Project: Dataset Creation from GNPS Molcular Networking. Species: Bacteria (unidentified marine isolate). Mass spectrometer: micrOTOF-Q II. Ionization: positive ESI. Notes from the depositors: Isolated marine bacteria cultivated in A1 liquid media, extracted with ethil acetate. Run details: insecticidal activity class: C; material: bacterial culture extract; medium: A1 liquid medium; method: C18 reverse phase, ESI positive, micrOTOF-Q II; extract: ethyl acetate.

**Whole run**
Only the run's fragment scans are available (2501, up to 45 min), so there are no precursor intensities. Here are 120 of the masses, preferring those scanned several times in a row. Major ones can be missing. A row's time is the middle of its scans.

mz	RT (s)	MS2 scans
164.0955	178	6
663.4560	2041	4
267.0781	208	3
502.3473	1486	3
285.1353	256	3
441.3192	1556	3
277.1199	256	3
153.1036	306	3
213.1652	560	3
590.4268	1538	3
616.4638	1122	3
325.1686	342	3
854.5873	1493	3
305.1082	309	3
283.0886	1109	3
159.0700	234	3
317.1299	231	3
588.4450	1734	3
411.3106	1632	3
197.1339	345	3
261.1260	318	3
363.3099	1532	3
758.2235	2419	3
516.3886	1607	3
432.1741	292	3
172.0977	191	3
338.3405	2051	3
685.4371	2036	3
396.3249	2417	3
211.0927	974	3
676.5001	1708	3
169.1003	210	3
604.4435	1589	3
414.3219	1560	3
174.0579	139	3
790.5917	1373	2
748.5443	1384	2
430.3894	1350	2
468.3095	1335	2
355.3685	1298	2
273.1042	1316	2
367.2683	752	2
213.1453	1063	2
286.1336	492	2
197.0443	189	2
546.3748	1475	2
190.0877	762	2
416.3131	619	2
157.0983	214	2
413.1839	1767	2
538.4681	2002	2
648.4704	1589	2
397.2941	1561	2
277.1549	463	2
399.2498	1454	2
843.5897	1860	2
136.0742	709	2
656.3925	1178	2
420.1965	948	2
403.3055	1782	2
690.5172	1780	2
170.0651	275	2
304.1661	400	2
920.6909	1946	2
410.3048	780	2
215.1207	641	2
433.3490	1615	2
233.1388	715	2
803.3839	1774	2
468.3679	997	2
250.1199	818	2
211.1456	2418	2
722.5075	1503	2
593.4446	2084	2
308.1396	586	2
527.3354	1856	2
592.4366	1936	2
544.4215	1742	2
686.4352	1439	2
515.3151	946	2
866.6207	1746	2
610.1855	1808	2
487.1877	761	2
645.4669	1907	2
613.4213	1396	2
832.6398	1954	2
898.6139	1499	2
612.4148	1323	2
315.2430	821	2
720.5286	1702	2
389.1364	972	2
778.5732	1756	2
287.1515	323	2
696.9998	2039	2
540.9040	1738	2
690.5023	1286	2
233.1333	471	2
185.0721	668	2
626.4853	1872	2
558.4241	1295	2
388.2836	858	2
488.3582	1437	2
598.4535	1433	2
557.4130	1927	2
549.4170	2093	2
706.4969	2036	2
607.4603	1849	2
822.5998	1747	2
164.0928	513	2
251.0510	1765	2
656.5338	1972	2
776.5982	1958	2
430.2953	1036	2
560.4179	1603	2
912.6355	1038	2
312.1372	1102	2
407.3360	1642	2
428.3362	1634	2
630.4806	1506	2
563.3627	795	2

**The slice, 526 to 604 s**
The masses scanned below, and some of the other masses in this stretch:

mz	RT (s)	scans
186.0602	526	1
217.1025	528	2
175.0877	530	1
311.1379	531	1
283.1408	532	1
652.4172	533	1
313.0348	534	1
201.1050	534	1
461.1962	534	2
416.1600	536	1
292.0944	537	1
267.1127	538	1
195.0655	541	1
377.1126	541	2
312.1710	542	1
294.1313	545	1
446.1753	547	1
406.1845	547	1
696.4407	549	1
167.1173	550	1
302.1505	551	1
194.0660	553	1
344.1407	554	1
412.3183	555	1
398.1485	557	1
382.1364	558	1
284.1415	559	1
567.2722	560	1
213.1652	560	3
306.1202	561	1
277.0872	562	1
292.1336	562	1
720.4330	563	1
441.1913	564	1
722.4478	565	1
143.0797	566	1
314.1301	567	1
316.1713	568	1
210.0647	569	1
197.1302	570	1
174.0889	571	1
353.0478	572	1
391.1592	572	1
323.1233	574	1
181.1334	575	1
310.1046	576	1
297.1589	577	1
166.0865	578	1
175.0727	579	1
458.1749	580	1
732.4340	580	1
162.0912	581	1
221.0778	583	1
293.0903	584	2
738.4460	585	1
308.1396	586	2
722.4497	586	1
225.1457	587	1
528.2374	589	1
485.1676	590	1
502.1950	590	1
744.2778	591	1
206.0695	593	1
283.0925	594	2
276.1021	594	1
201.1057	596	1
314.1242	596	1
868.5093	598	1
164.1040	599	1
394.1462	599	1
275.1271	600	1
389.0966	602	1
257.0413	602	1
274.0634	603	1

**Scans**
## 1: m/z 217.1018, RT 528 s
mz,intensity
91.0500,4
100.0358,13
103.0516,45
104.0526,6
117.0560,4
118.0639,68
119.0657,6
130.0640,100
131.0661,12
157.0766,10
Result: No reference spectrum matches. Ranked ion formulas (unconfirmed): C9H17N2O2S+, score 0.10.

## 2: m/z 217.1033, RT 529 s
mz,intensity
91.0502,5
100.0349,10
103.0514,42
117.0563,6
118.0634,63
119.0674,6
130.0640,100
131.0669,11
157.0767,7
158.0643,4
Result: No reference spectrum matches. Ranked ion formulas (unconfirmed): C9H17N2O2S+, score 0.09.

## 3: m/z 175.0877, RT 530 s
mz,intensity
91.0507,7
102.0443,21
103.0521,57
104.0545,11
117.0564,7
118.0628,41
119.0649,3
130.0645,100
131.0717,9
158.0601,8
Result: Likely formula C10H10N2O ([M+H]+, ion C10H11N2O+). (p = 0.88).
Possible structures for C10H10N2O [M+H]+ (probability):
0.16 indole-3-acetamide, NC(=O)Cc1c[nH]c2ccccc12
0.05 (NE)-N-[2-(1H-indol-3-yl)ethylidene]hydroxylamine, ON=CCc1c[nH]c2ccccc12
0.79 something else
Peak formulas, by exact mass:
158.0601: C10H8NO+ loss of NH3
130.0645: C9H8N+ loss of CH3NO
118.0628: C8H8N+ loss of C2H3NO
103.0521: C8H7+ loss of C2H4N2O

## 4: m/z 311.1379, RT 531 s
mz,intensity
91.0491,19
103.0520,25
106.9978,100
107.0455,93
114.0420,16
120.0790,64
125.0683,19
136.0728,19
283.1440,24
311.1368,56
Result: [M+H]+ of C18H18N2O3; a weak lead is cyclo(L-Tyr-Phe), O=C1NC(Cc2ccc(O)cc2)C(=O)NC1Cc1ccccc1 or something close to it. A better scan would help confirm this. (p = 0.63).
Peak formulas, by exact mass:
311.1368: C18H19N2O3+ (precursor)
283.1440: C17H19N2O2+ loss of CO
120.0790: C8H10N+
107.0455: C2H7N2O3+
103.0520: C8H7+
91.0491: C2H7N2O2+

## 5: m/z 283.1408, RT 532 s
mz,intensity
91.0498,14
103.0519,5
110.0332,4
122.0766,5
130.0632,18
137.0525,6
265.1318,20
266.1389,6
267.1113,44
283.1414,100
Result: Likely formula C17H18N2O2 ([M+H]+, ion C17H19N2O2+). A better scan would help confirm this. (p = 0.73).
Peak formulas, by exact mass:
267.1113: C16H15N2O2+ loss of CH4
265.1318: C17H17N2O+ loss of H2O
130.0632: C9H8N+
103.0519: C8H7+
91.0498: C2H7N2O2+

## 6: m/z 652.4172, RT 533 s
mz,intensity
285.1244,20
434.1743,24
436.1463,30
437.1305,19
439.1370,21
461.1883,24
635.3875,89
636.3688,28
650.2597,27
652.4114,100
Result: Ion formula probably C28H62NO15+. A better scan would help confirm this.

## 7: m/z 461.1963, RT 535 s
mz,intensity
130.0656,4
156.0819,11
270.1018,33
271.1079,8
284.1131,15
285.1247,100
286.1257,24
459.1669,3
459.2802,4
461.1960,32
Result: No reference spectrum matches. Ranked ion formulas (unconfirmed): C20H33N2O8S+, score 0.10.

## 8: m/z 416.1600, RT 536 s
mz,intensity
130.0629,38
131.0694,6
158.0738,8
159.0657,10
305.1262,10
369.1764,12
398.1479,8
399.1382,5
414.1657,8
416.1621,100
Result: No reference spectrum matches. Formula: undetermined. Mass differences fit H2O to 398.1479.

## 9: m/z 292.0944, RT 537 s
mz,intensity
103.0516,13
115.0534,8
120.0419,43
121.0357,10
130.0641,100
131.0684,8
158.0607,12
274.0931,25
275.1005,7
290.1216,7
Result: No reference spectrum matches. Ranked ion formulas (unconfirmed): C13H14N3O5+, score 0.09.

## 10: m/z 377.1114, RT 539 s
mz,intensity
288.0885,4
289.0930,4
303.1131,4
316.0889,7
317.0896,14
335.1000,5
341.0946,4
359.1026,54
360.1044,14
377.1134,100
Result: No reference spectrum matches. Ranked ion formulas (unconfirmed): C19H16F3N2O3+, score 0.50; C14H22N2O8P+, score 0.29; C19H18N2NaO5+, score 0.20. If right, neutral C19H15F3N2O3, [M+H]+. If C19H16F3N2O3+: assigned ions: 359.1026 C19H14F3N2O2+, 335.1000 C17H14F3N2O2+, 317.0896 C17H12F3N2O+. Mass differences fit C2H4O2 to 317.0896.

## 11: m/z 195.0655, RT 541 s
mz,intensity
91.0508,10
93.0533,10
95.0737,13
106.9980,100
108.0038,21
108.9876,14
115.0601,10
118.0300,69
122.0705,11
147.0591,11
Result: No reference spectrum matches. Formula: undetermined. By mass alone: 93.0533 C3H9O3+.

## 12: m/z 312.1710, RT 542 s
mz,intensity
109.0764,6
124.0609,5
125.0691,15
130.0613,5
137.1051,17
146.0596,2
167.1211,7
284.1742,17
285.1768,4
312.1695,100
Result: Ion formula probably C18H22N3O2+. (p = 0.61).
Peak formulas, by exact mass:
312.1695: C18H22N3O2+ (precursor)
284.1742: C17H22N3O+ loss of CO
146.0596: C9H8NO+
137.1051: C8H13N2+
130.0613: C4H8N3O2+
125.0691: C6H9N2O+
109.0764: C6H9N2+

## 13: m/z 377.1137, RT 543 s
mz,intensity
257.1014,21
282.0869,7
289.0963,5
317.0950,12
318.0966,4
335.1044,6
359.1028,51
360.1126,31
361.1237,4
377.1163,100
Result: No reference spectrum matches. Ranked ion formulas (unconfirmed): C18H21N2O5S+, score 0.22. Mass differences fit H2O to 359.1028, C2H2O to 335.1044.

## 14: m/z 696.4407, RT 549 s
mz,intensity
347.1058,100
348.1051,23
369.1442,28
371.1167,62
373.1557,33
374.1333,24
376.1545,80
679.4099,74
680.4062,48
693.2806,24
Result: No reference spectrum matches. Ranked ion formulas (unconfirmed): C34H67NO11P+, score 0.08. Mass differences fit NH3 to 679.4099.

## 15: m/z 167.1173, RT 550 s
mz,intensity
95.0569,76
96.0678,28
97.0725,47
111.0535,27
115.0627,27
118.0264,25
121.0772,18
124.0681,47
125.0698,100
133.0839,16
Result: Ion formula probably C9H15N2O+. Some main peaks are unassigned, so the spectrum may be mixed.

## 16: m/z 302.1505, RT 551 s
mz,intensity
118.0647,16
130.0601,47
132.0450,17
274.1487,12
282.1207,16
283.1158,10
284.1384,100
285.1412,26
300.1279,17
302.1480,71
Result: Likely formula C16H19N3O3 ([M+H]+, ion C16H20N3O3+). (p = 0.83).
Peak formulas, by exact mass:
302.1480: C16H20N3O3+ (precursor)
284.1384: C16H18N3O2+ loss of H2O
132.0450: C8H6NO+
130.0601: C4H8N3O2+
118.0647: C8H8N+

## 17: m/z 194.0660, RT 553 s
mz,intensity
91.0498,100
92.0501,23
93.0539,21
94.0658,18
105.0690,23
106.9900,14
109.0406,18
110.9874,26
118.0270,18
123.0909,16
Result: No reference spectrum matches. Formula: undetermined. By mass alone: 94.0658 C6H8N+, 93.0539 C3H9O3+.

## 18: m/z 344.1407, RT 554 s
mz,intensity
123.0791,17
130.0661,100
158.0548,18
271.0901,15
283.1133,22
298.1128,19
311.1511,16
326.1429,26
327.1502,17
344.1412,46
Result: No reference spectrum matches. Ranked ion formulas (unconfirmed): C19H23NO3P+, score 0.57. If right, neutral C19H22NO3P, [M+H]+.

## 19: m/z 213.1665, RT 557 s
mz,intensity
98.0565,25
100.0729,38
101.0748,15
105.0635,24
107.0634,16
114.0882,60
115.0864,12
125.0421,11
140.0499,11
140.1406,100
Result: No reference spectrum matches. Formula: undetermined.

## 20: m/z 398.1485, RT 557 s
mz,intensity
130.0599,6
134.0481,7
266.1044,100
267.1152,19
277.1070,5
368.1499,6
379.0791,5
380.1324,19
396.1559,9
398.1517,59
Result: Ion formula probably C16H24N5O5S+. A better scan would help confirm this. (p = 0.74).
Possible structures for C16H23N5O5S [M+H]+ (probability):
0.09 2-Methylthioribosyl-trans-zeatin, CSc1nc(NCC=C(C)CO)c2ncn(C3OC(CO)C(O)C3O)c2n1
0.07 CSc1nc(NC(O)C=C(C)C)c2ncn(C3OC(CO)C(O)C3O)c2n1
0.84 something else
Peak formulas, by exact mass:
398.1517: C16H24N5O5S+ (precursor)
380.1324: C16H22N5O4S+ loss of H2O
267.1152: C13H19N2O2S+
130.0599: C4H8N3O2+

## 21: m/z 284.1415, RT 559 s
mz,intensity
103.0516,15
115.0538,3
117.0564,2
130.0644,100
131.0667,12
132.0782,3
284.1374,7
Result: [M+H]+ of C16H17N3O2; a weak lead is cyclo(L-Trp-L-Pro), O=C1NC(Cc2c[nH]c3ccccc23)C(=O)N2CCCC12 or something close to it. (p = 0.54).
Possible structures for C16H17N3O2 [M+H]+ (probability):
0.40 cyclo(L-Trp-L-Pro), O=C1NC(Cc2c[nH]c3ccccc23)C(=O)N2CCCC12
0.60 something else
Peak formulas, by exact mass:
284.1374: C16H18N3O2+ (precursor)
130.0644: C9H8N+
103.0516: C3H7N2O2+

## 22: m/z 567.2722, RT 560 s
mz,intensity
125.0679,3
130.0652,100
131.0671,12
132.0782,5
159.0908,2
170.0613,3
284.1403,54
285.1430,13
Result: Comes out with scan 21, and the two masses fit one molecule, C16H17N3O2, as [M+H]+ there and [2M+H]+ here. That would make the ion C32H35N6O4+.
Peak formulas, by exact mass:
130.0652: C9H8N+

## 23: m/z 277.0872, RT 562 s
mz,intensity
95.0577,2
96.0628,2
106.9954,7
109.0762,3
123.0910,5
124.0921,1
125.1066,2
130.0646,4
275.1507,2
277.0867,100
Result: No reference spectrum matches. Formula: undetermined. By mass alone: 109.0762 C6H9N2+.

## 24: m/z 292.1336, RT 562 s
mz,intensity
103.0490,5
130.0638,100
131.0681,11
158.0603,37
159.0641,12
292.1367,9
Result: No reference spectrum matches. Ranked ion formulas (unconfirmed): C11H22N3O4S+, score 0.10.

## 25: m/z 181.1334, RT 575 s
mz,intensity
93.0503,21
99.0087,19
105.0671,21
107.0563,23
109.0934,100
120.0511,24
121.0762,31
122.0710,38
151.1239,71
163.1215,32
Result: Ion formula probably C10H17N2O+. Some main peaks are unassigned, so the spectrum may be mixed.

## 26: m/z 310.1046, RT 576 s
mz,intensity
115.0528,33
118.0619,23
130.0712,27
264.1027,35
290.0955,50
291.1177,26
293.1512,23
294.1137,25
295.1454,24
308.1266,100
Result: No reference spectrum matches. Formula: undetermined. Mass differences fit HF to 290.0955.

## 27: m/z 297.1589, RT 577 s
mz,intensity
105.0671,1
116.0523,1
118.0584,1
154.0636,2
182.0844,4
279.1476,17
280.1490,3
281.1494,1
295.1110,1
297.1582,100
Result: Ion formula probably C18H21N2O2+. (p = 0.60).
Peak formulas, by exact mass:
297.1582: C18H21N2O2+ (precursor)
279.1476: C18H19N2O+ loss of H2O
154.0636: C11H8N+
105.0671: C3H9N2O2+

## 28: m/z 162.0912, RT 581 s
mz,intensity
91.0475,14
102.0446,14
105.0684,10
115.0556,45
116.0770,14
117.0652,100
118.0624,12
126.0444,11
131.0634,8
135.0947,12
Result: Ion formula probably C10H12NO+. Some main peaks are unassigned, so the spectrum may be mixed.

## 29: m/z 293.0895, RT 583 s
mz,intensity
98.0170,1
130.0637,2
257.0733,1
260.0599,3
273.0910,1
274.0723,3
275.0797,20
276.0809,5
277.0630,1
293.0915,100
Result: Likely formula C17H12N2O3 ([M+H]+, ion C17H13N2O3+). A better scan would help confirm this. (p = 0.71).
Possible structures for C17H12N2O3 [M+H]+ (probability):
0.11 3-hydroxy-4-phenyldiazenylnaphthalene-2-carboxylic acid, O=C(O)c1cc2ccccc2c(N=Nc2ccccc2)c1O
0.89 something else
Peak formulas, by exact mass:
293.0915: C17H13N2O3+ (precursor)
275.0797: C17H11N2O2+ loss of H2O
130.0637: C9H8N+

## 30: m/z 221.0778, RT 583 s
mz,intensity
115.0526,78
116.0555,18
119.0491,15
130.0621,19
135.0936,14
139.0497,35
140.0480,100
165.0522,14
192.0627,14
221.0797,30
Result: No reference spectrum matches. Formula: undetermined.

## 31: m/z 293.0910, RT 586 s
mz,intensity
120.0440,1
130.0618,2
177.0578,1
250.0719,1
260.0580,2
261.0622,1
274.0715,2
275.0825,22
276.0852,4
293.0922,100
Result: Likely formula C17H12N2O3 ([M+H]+, ion C17H13N2O3+). A better scan would help confirm this. (p = 0.71).
Peak formulas, by exact mass:
293.0922: C17H13N2O3+ (precursor)
275.0825: C17H11N2O2+ loss of H2O

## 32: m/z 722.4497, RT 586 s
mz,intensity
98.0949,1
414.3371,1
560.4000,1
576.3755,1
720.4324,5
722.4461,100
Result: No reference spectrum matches. Ranked ion formulas (unconfirmed): C39H64NO11+, score 0.17. By mass alone: 98.0949 C6H12N+.

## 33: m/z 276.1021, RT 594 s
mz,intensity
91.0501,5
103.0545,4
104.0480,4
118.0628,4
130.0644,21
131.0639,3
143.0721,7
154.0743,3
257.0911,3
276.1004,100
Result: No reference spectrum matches. Ranked ion formulas (unconfirmed): C10H18N3O4S+, score 0.16.

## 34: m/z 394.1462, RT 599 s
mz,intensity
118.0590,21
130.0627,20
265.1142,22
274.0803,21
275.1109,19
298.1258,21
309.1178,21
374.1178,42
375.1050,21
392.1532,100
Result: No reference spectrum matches. Formula: undetermined.

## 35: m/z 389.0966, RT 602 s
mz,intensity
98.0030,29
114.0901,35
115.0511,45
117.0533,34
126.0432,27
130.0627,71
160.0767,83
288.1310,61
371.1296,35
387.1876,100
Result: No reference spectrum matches. Formula: undetermined. By mass alone: 117.0533 C5H9O3+.

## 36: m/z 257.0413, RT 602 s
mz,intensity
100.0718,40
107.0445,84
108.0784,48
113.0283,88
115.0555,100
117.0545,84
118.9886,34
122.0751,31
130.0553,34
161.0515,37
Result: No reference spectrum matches. Ranked ion formulas (unconfirmed): C10H10FN2O3S+, score 0.61. If right, neutral C10H9FN2O3S, [M+H]+. If C10H10FN2O3S+: assigned ions: 161.0515 C9H6FN2+, 108.0784 C7H10N+, 107.0445 C2H7N2O3+.

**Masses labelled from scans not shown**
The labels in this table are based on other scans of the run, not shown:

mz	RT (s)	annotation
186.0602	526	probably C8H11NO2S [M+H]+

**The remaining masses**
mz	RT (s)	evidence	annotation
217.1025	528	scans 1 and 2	no label
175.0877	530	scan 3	probably C10H10N2O [M+H]+
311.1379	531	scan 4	tentatively cyclo(L-Tyr-Phe) or an isomer, C18H18N2O3 [M+H]+
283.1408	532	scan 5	probably C17H18N2O2 [M+H]+
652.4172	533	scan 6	tentatively C28H62NO15+
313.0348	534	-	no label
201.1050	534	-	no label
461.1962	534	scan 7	no label
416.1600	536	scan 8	no label
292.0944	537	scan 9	no label
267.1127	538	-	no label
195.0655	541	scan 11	no label
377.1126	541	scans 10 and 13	no label
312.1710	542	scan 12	tentatively C18H22N3O2+
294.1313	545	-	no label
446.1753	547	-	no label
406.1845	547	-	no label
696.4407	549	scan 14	no label
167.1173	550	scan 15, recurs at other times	tentatively C9H15N2O+ (the spectrum may be mixed) (perhaps background, or a peak's tail)
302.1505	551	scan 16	probably C16H19N3O3 [M+H]+
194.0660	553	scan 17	no label
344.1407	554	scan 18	no label
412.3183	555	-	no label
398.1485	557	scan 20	tentatively C16H24N5O5S+
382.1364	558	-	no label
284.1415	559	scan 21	tentatively cyclo(L-Trp-L-Pro) or an isomer, C16H17N3O2 [M+H]+
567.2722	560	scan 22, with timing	probably [2M+H]+ of the molecule that gives 284.1415 (tentatively cyclo(L-Trp-L-Pro) or an isomer)
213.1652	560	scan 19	no label
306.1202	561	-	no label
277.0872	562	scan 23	no label
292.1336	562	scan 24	no label
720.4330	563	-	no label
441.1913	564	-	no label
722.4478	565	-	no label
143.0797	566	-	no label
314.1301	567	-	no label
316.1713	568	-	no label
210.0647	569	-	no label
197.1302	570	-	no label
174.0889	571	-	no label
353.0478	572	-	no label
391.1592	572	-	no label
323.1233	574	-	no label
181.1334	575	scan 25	tentatively C10H17N2O+ (the spectrum may be mixed)
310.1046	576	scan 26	no label
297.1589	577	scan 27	tentatively C18H21N2O2+
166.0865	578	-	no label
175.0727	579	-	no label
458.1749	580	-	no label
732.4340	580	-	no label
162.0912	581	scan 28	tentatively C10H12NO+ (the spectrum may be mixed)
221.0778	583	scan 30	no label
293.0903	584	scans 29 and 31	probably C17H12N2O3 [M+H]+
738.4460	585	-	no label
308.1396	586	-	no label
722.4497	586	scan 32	no label
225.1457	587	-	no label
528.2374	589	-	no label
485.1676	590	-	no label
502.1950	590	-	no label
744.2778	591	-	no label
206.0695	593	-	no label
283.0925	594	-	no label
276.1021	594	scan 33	no label
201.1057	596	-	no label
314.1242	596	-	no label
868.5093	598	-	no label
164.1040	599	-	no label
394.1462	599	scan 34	no label
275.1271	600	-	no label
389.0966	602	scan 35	no label
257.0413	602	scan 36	no label
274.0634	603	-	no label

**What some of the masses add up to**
- At 559 s, 2 masses probably come from one molecule, tentatively cyclo(L-Trp-L-Pro) or an isomer (C16H17N3O2): 284.1415 [M+H]+ and 567.2722 [2M+H]+.